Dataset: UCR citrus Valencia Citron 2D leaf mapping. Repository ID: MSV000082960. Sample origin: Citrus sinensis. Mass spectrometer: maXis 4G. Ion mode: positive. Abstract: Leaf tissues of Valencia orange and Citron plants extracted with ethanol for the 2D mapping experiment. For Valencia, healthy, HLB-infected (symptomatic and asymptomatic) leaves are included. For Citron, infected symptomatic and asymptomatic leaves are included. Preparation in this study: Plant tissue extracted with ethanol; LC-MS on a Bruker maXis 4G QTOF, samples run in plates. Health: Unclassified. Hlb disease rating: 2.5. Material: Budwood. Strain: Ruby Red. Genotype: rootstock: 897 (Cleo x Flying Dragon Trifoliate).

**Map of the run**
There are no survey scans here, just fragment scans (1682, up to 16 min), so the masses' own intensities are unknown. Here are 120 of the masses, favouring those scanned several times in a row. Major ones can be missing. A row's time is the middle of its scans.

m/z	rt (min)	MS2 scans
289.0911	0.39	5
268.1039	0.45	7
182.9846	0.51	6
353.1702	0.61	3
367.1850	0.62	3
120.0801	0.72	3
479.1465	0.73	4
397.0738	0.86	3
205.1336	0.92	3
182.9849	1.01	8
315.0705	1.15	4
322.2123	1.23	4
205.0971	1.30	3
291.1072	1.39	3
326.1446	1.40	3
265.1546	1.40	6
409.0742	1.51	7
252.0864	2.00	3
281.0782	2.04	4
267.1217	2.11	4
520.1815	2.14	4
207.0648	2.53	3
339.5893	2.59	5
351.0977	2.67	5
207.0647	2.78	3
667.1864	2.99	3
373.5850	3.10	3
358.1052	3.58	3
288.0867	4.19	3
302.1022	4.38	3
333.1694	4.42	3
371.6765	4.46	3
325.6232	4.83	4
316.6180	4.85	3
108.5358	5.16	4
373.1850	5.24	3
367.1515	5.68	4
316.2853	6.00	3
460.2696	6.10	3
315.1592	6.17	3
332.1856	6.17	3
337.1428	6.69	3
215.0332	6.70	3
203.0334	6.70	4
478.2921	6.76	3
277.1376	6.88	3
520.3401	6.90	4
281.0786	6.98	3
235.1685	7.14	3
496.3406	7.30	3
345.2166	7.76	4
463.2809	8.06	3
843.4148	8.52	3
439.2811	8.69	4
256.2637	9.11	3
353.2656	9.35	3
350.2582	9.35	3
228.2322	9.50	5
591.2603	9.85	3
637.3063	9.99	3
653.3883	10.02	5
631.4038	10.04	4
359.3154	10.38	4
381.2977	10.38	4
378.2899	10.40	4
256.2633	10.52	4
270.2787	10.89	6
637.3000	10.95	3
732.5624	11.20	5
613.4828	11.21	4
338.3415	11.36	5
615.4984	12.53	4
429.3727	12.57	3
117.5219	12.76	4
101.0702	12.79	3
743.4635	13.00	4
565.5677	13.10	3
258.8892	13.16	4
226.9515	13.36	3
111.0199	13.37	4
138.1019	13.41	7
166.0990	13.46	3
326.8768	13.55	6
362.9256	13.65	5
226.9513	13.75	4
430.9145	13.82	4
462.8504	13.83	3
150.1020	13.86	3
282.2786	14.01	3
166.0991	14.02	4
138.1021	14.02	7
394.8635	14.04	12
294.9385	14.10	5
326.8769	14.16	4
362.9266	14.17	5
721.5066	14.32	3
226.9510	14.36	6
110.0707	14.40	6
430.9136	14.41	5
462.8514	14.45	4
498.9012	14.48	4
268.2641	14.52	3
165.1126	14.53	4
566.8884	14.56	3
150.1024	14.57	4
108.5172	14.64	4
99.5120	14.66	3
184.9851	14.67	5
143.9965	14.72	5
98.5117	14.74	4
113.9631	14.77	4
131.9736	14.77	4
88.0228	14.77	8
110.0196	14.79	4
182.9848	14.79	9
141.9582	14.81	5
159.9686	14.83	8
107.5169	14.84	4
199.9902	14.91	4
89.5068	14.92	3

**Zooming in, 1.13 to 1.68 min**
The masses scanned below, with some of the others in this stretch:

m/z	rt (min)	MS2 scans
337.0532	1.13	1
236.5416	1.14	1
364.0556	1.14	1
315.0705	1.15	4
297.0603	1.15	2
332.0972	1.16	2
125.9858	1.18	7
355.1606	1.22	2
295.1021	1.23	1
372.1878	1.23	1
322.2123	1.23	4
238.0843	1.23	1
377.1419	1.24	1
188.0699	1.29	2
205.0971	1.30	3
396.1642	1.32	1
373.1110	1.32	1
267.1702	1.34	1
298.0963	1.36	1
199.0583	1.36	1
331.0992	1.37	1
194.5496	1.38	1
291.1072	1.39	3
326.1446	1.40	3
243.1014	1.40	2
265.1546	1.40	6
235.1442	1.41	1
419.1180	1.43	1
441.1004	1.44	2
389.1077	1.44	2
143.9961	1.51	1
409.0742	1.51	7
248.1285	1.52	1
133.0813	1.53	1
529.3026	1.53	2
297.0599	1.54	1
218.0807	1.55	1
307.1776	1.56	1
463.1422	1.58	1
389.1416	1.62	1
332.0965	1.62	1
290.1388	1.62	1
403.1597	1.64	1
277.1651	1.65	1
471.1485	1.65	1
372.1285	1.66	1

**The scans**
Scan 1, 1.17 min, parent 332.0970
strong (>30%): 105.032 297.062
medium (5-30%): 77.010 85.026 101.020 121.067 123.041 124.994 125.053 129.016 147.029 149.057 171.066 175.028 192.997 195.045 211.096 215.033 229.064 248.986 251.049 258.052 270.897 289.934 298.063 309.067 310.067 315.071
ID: Likely formula C13H14O9 ([M+NH4]+, ion C13H18NO9+). A better scan would help confirm this. (p = 0.93).
Assigned peaks: 315.071 = C13H15O9+ (loss of NH3); 297.062 = C13H13O8+ (loss of H2O + NH3); 215.033 = C12H7O4+; 211.096 = C11H15O4+; 192.997 = C5H5O8+; 171.066 = C8H11O4+; 147.029 = C5H7O5+; 105.032 = C7H5O+
Structure candidates for C13H14O9 [M+NH4]+, most likely first: 2-benzoyloxy-3,4,5-trihydroxyhexanedioic acid, O=C(OC(C(=O)O)C(O)C(O)C(O)C(=O)O)c1ccccc1: 0.45; O=C(OC(C(O)C(=O)O)C(O)C(O)C(=O)O)c1ccccc1 (in silico): 0.04; not listed: 0.51

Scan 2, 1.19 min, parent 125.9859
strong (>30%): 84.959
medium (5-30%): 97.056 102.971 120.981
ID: Probably not a sample metabolite as such: calcium adduct ion, CaC3H4NO2+. (p = 0.65)

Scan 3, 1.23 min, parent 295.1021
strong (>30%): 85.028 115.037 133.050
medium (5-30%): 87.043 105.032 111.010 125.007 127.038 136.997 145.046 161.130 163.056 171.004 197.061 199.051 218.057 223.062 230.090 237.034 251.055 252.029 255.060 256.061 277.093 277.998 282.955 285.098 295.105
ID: Composition C11H19O9+; not identified further. (p = 0.94).
Assigned peaks: 295.105 = C11H19O9+ precursor; 277.093 = C11H17O8+ (loss of H2O); 133.050 = C5H9O4+; 127.038 = C6H7O3+; 115.037 = C5H7O3+; 105.032 = C7H5O+; 87.043 = C4H7O2+; 85.028 = C4H5O2+

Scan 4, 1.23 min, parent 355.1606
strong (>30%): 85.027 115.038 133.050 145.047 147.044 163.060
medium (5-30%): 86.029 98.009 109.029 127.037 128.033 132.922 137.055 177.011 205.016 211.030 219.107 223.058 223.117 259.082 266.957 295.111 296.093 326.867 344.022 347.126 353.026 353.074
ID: Tentative composition C14H27O10+. (p = 0.60).
Assigned peaks: 259.082 = C11H15O7+; 223.117 = C9H19O6+; 223.058 = C11H11O5+; 163.060 = C6H11O5+; 147.044 = C9H7O2+; 133.050 = C5H9O4+; 115.038 = C5H7O3+; 109.029 = C6H5O2+; 85.027 = C4H5O2+
Structure candidates for C14H26O10 [M+H]+, most likely first: CCCOC1OC(COC2OCC(O)C(O)C2O)C(O)C(O)C1O: 0.14; CC(C)OC1OC(COC2OCC(O)C(O)C2O)C(O)C(O)C1O: 0.06; CCCOC1OC(CO)C(O)C(O)C1OC1OCC(O)C(O)C1O: 0.06; not listed: 0.74

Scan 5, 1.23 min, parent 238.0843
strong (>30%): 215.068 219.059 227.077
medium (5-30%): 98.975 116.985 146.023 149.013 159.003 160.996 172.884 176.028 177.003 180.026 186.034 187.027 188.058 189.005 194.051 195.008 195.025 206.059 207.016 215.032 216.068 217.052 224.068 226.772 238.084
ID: Losses from the precursor: CH4O to 206.059.

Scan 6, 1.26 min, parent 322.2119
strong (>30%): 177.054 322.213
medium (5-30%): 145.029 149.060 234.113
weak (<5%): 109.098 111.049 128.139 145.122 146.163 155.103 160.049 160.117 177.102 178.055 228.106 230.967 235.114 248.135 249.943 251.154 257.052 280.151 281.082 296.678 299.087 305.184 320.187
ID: Likely formula C17H27N3O3 ([M+H]+, ion C17H28N3O3+). (p = 0.93).
Assigned peaks: 322.213 = C17H28N3O3+ precursor; 305.184 = C17H25N2O3+ (loss of NH3); 251.154 = C17H19N2+; 234.113 = C13H16NO3+ (loss of C4H12N2); 177.054 = C10H9O3+; 149.060 = C9H9O2+; 145.122 = C8H17O2+; 145.029 = C9H5O2+
Structure candidates for C17H27N3O3 [M+H]+, most likely first: COc1cc(C=CC(=O)NCCCCNCCCN)ccc1O: 0.36; COc1cc(C=CC(=O)NCCCNCCCCN)ccc1O (in silico): 0.13; not listed: 0.51

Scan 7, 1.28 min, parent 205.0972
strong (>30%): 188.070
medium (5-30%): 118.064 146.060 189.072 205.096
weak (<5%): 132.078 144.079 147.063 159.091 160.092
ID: [M+H]+, C11H12N2O2, NC(Cc1c[nH]c2ccccc12)C(=O)O, Tryptophan [level 2] Ambiguous: O=C(O)CNCc1c[nH]c2ccccc12 fits too.
Assigned peaks: 205.096 = C11H13N2O2+ precursor; 188.070 = C11H10NO2+ (loss of NH3); 159.091 = C10H11N2+ (loss of CH2O2); 146.060 = C9H8NO+ (loss of C2H5NO); 118.064 = C8H8N+ (loss of C3H5NO2)

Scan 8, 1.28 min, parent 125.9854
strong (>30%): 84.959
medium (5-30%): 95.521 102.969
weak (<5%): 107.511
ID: Probably not a sample metabolite as such: calcium adduct ion, CaC3H4NO2+. A better scan would help confirm this. (p = 0.86)

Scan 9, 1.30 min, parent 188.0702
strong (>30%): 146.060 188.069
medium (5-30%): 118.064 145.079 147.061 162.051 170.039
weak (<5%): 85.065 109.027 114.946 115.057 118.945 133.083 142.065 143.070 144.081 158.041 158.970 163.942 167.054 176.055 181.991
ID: Elutes with scan 7, and the two masses fit one molecule, C11H12N2O2, as [M+H]+ there and [M+H-NH3]+ here. That would make the ion C11H10NO2+.
Assigned peaks: 188.069 = C11H10NO2+ precursor; 146.060 = C9H8NO+ (loss of C2H2O); 144.081 = C10H10N+ (loss of CO2); 142.065 = C10H8N+ (loss of CH2O2); 118.064 = C8H8N+ (loss of C3H2O2); 109.027 = C6H5O2+ (loss of C5H5N)

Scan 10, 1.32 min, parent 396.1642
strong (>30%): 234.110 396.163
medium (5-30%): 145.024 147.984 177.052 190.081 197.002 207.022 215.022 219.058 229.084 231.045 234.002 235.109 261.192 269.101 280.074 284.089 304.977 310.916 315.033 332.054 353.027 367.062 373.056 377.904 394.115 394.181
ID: Likely formula C19H25NO8 ([M+H]+, ion C19H26NO8+). A better scan would help confirm this. (p = 0.84).
Assigned peaks: 396.163 = C19H26NO8+ precursor; 269.101 = C13H17O6+; 235.109 = C17H15O+; 229.084 = C14H13O3+
Structure candidates for C19H25NO8 [M+H]+, most likely first: CC(O)Cc1cc(=O)c2cc(OC3OC(CO)C(O)C(O)C3O)ccc2n1C (in silico): 0.10; not listed: 0.90

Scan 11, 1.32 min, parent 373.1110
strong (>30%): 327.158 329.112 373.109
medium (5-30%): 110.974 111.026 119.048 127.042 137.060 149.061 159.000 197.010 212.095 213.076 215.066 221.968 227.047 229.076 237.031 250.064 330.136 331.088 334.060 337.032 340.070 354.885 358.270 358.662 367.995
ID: Tentative composition C14H22NaO10+. A better scan would help confirm this. Some main peaks are unassigned, so the spectrum may be mixed.

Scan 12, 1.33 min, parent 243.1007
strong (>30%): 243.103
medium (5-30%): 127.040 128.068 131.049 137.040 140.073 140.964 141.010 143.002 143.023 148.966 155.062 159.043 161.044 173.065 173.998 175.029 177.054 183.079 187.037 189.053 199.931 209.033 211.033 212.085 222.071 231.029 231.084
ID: Tentative composition C15H15O3+.

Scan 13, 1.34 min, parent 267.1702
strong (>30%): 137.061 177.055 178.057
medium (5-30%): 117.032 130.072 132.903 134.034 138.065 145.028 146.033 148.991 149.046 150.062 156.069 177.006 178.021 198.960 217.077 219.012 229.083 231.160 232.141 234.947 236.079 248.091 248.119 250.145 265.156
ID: Tentative composition C14H23N2O3+. Some main peaks are unassigned, so the spectrum may be mixed.

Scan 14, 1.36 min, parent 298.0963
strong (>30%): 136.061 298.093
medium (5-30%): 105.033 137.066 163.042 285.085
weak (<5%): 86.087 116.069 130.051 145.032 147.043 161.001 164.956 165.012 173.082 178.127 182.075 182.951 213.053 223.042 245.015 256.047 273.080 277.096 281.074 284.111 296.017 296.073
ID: Likely formula C11H15N5O3S ([M+H]+, ion C11H16N5O3S+). (p = 0.90).
Assigned peaks: 298.093 = C11H16N5O3S+ precursor; 182.075 = C8H12N3S+; 165.012 = C7H5N2OS+; 163.042 = C6H11O3S+; 161.001 = C4H5N2O3S+; 145.032 = C6H9O2S+; 136.061 = C5H6N5+; 130.051 = C5H8NO3+; 105.033 = C7H5O+
Structure candidates for C11H15N5O3S [M+H]+, most likely first: 5'-methylthioadenosine, CSCC1OC(n2cnc3c(N)ncnc32)C(O)C1O: 0.14; CSC1C(O)C(CO)OC1n1cnc2c(N)ncnc21: 0.05; CC1(n2cnc3c(N)ncnc32)OC(CO)C(O)C1S: 0.03; not listed: 0.78

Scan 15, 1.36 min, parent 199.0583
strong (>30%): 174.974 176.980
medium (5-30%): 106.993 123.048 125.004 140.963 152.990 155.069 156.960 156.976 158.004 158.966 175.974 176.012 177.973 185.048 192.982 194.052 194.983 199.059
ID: Composition C9H11O5+; not identified further. A better scan would help confirm this. Some main peaks are unassigned, so the spectrum may be mixed.

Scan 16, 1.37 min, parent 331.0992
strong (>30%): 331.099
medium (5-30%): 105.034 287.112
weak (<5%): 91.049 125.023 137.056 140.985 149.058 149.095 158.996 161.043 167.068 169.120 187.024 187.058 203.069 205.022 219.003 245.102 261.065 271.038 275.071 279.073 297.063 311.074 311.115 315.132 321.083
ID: Likely formula C12H20O9 ([M+Na]+, ion C12H20NaO9+). This ion alone may not settle the call. (p = 0.92).
Assigned peaks: 331.099 = C12H20NaO9+ precursor; 287.112 = C11H20NaO7+ (loss of CO2); 279.073 = C10H15O9+ (loss of C2H5Na); 275.071 = C9H16NaO8+ (loss of C3H4O); 245.102 = C11H17O6+ (loss of CH3NaO3); 187.024 = C7H7O6+; 169.120 = C8H18NaO2+; 149.095 = C10H13O+; 149.058 = C7H10NaO2+; 137.056 = C6H10NaO2+; 125.023 = C6H5O3+; 105.034 = C7H5O+

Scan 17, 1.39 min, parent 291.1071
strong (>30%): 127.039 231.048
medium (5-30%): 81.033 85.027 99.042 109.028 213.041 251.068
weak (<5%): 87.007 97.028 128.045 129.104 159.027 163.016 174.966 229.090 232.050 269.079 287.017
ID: Composition C12H19O8+; not identified further. (p = 1.00). Class: Organooxygen compounds.
Assigned peaks: 231.048 = C9H11O7+ (loss of C3H8O); 127.039 = C6H7O3+; 109.028 = C6H5O2+; 99.042 = C5H7O2+; 87.007 = C3H3O3+; 85.027 = C4H5O2+; 81.033 = C5H5O+
Structure candidates for C12H20O9 [M+H-H2O]+, most likely first: CC(C)OC1OC(COC(=O)CC(=O)O)C(O)C(O)C1O (in silico): 0.18; not listed: 0.82

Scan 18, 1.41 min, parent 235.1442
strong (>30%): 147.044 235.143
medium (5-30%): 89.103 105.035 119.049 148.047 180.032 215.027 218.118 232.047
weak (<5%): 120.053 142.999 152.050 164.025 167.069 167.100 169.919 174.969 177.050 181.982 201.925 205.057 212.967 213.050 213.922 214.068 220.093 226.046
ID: Likely Coumaroyl putrescin, NCCCCNC(=O)C=Cc1ccc(O)cc1 (C13H18N2O2, [M+H]+). (p = 0.83). Class: Cinnamic acids and derivatives. A better scan would help confirm this.
Assigned peaks: 235.143 = C13H19N2O2+ precursor; 218.118 = C13H16NO2+ (loss of NH3); 147.044 = C9H7O2+ coumaroyl acylium; 119.049 = C8H7O+ (*C=Cc1ccc(O)cc1); 105.035 = C7H5O+
Structure candidates for C13H18N2O2 [M+H]+, most likely first: Coumaroyl putrescin, NCCCCNC(=O)C=Cc1ccc(O)cc1: 0.83; not listed: 0.17

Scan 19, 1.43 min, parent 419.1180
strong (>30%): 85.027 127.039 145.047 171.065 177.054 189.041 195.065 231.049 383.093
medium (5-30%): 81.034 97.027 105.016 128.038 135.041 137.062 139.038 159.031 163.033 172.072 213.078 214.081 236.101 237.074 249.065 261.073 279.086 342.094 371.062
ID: Likely formula C17H22O12 ([M+H]+, ion C17H23O12+). (p = 0.93). Class: Organooxygen compounds.
Assigned peaks: 371.062 = C15H15O11+; 279.086 = C14H15O6+; 261.073 = C14H13O5+; 237.074 = C12H13O5+; 231.049 = C9H11O7+; 195.065 = C10H11O4+; 177.054 = C10H9O3+; 171.065 = C8H11O4+; 139.038 = C7H7O3+; 127.039 = C6H7O3+; 97.027 = C5H5O2+; 85.027 = C4H5O2+; 81.034 = C5H5O+
Structure candidates for C17H22O12 [M+H]+, most likely first: COc1cc(OC2OC(COC(=O)CC(=O)O)C(O)C(O)C2O)cc(OC)c1O (in silico): 0.10; COc1cc(OC2OC(COC(=O)CC(=O)O)C(O)C(O)C2O)cc(O)c1OC (in silico): 0.03; not listed: 0.87

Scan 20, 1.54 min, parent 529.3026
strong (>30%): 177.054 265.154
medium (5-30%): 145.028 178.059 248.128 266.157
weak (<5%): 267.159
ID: Composition C28H41N4O6+; not identified further. (p = 0.99). Class: Cinnamic acids and derivatives.
Assigned peaks: 265.154 = C14H21N2O3+; 248.128 = C14H18NO3+; 177.054 = C10H9O3+; 145.028 = C9H5O2+

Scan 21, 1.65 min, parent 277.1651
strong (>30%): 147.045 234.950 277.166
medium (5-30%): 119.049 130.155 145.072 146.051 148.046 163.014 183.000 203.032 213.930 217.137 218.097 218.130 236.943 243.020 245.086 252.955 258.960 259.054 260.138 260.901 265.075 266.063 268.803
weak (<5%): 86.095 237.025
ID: Likely Coumaroyl agmatine, NC(N)=NCCCCNC(=O)C=Cc1ccc(O)cc1 or a close isomer (C14H20N4O2, [M+H]+). (p = 0.75). Class: Cinnamic acids and derivatives.
Assigned peaks: 277.166 = C14H21N4O2+ precursor; 260.138 = C14H18N3O2+ (loss of NH3); 147.045 = C9H7O2+; 145.072 = C4H9N4O2+; 119.049 = C8H7O+; 86.095 = C5H12N+
Structure candidates for C14H20N4O2 [M+H]+, most likely first: Coumaroyl agmatine, NC(N)=NCCCCNC(=O)C=Cc1ccc(O)cc1: 0.43; not listed: 0.57

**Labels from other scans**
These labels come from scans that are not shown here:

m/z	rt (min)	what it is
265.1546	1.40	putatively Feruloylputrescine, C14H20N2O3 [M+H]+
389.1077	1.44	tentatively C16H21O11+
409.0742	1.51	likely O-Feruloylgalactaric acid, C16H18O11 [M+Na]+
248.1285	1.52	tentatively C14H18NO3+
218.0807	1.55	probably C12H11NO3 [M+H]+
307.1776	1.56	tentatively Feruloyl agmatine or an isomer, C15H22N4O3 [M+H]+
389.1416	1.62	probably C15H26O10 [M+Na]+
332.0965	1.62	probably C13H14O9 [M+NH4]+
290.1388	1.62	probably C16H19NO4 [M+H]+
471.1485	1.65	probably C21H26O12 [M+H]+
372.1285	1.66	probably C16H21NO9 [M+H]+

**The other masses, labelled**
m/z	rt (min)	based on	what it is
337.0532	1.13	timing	probably [M+Na]+ of the molecule that gives 332.0972 (C13H14O9)
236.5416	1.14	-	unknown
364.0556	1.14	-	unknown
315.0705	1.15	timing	probably [M+H]+ of the molecule that gives 332.0972 (C13H14O9)
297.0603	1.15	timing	probably [M+H-H2O]+ of the molecule that gives 332.0972 (C13H14O9)
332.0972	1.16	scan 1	probably C13H14O9 [M+NH4]+
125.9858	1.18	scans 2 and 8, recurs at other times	probably a calcium adduct ion (perhaps background, or a peak's tail)
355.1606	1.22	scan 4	tentatively C14H27O10+
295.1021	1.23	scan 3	C11H19O9+
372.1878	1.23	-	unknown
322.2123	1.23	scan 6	probably C17H27N3O3 [M+H]+
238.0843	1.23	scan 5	unknown
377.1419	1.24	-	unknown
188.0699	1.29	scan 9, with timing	probably [M+H-NH3]+ of the molecule that gives 205.0971 (putatively Tryptophan or an isomer)
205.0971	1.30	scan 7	putatively Tryptophan or an isomer, C11H12N2O2 [M+H]+
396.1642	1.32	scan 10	probably C19H25NO8 [M+H]+
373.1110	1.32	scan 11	tentatively C14H22NaO10+ (the spectrum may be mixed)
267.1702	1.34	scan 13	tentatively C14H23N2O3+ (the spectrum may be mixed)
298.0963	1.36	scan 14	probably C11H15N5O3S [M+H]+
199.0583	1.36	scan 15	probably C9H11O5+ (the spectrum may be mixed)
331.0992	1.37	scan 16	probably C12H20O9 [M+Na]+
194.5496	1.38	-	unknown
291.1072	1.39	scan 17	C12H19O8+
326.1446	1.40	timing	probably [M+NH4]+ of the molecule that gives 331.0992 (C12H20O9)
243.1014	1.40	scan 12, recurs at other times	tentatively C15H15O3+ (perhaps background, or a peak's tail)
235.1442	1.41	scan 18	likely Coumaroyl putrescin, C13H18N2O2 [M+H]+
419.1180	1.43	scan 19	probably C17H22O12 [M+H]+
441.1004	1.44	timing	probably [M+Na]+ of the molecule that gives 419.1180 (C17H22O12)
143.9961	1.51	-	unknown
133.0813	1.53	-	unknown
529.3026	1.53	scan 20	C28H41N4O6+
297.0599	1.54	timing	probably [M+H-H2O]+ of the molecule that gives 332.0965 (C13H14O9)
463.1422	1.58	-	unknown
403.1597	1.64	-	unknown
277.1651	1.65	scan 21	likely Coumaroyl agmatine or an isomer, C14H20N4O2 [M+H]+

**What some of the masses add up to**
- At 1.16 min, 4 masses probably come from one molecule, C13H14O9: 332.0972 [M+NH4]+, 315.0705 [M+H]+, 337.0532 [M+Na]+ and 297.0603 [M+H-H2O]+.
- At 1.30 min, 2 masses probably come from one molecule, putatively Tryptophan or an isomer (C11H12N2O2): 205.0971 [M+H]+ and 188.0699 [M+H-NH3]+.
- At 1.37 min, 2 masses probably come from one molecule, C12H20O9: 331.0992 [M+Na]+ and 326.1446 [M+NH4]+.
- At 1.43 min, 2 masses probably come from one molecule, C17H22O12: 419.1180 [M+H]+ and 441.1004 [M+Na]+.
- At 1.62 min, 2 masses probably come from one molecule, C13H14O9: 332.0965 [M+NH4]+ and 297.0599 [M+H-H2O]+.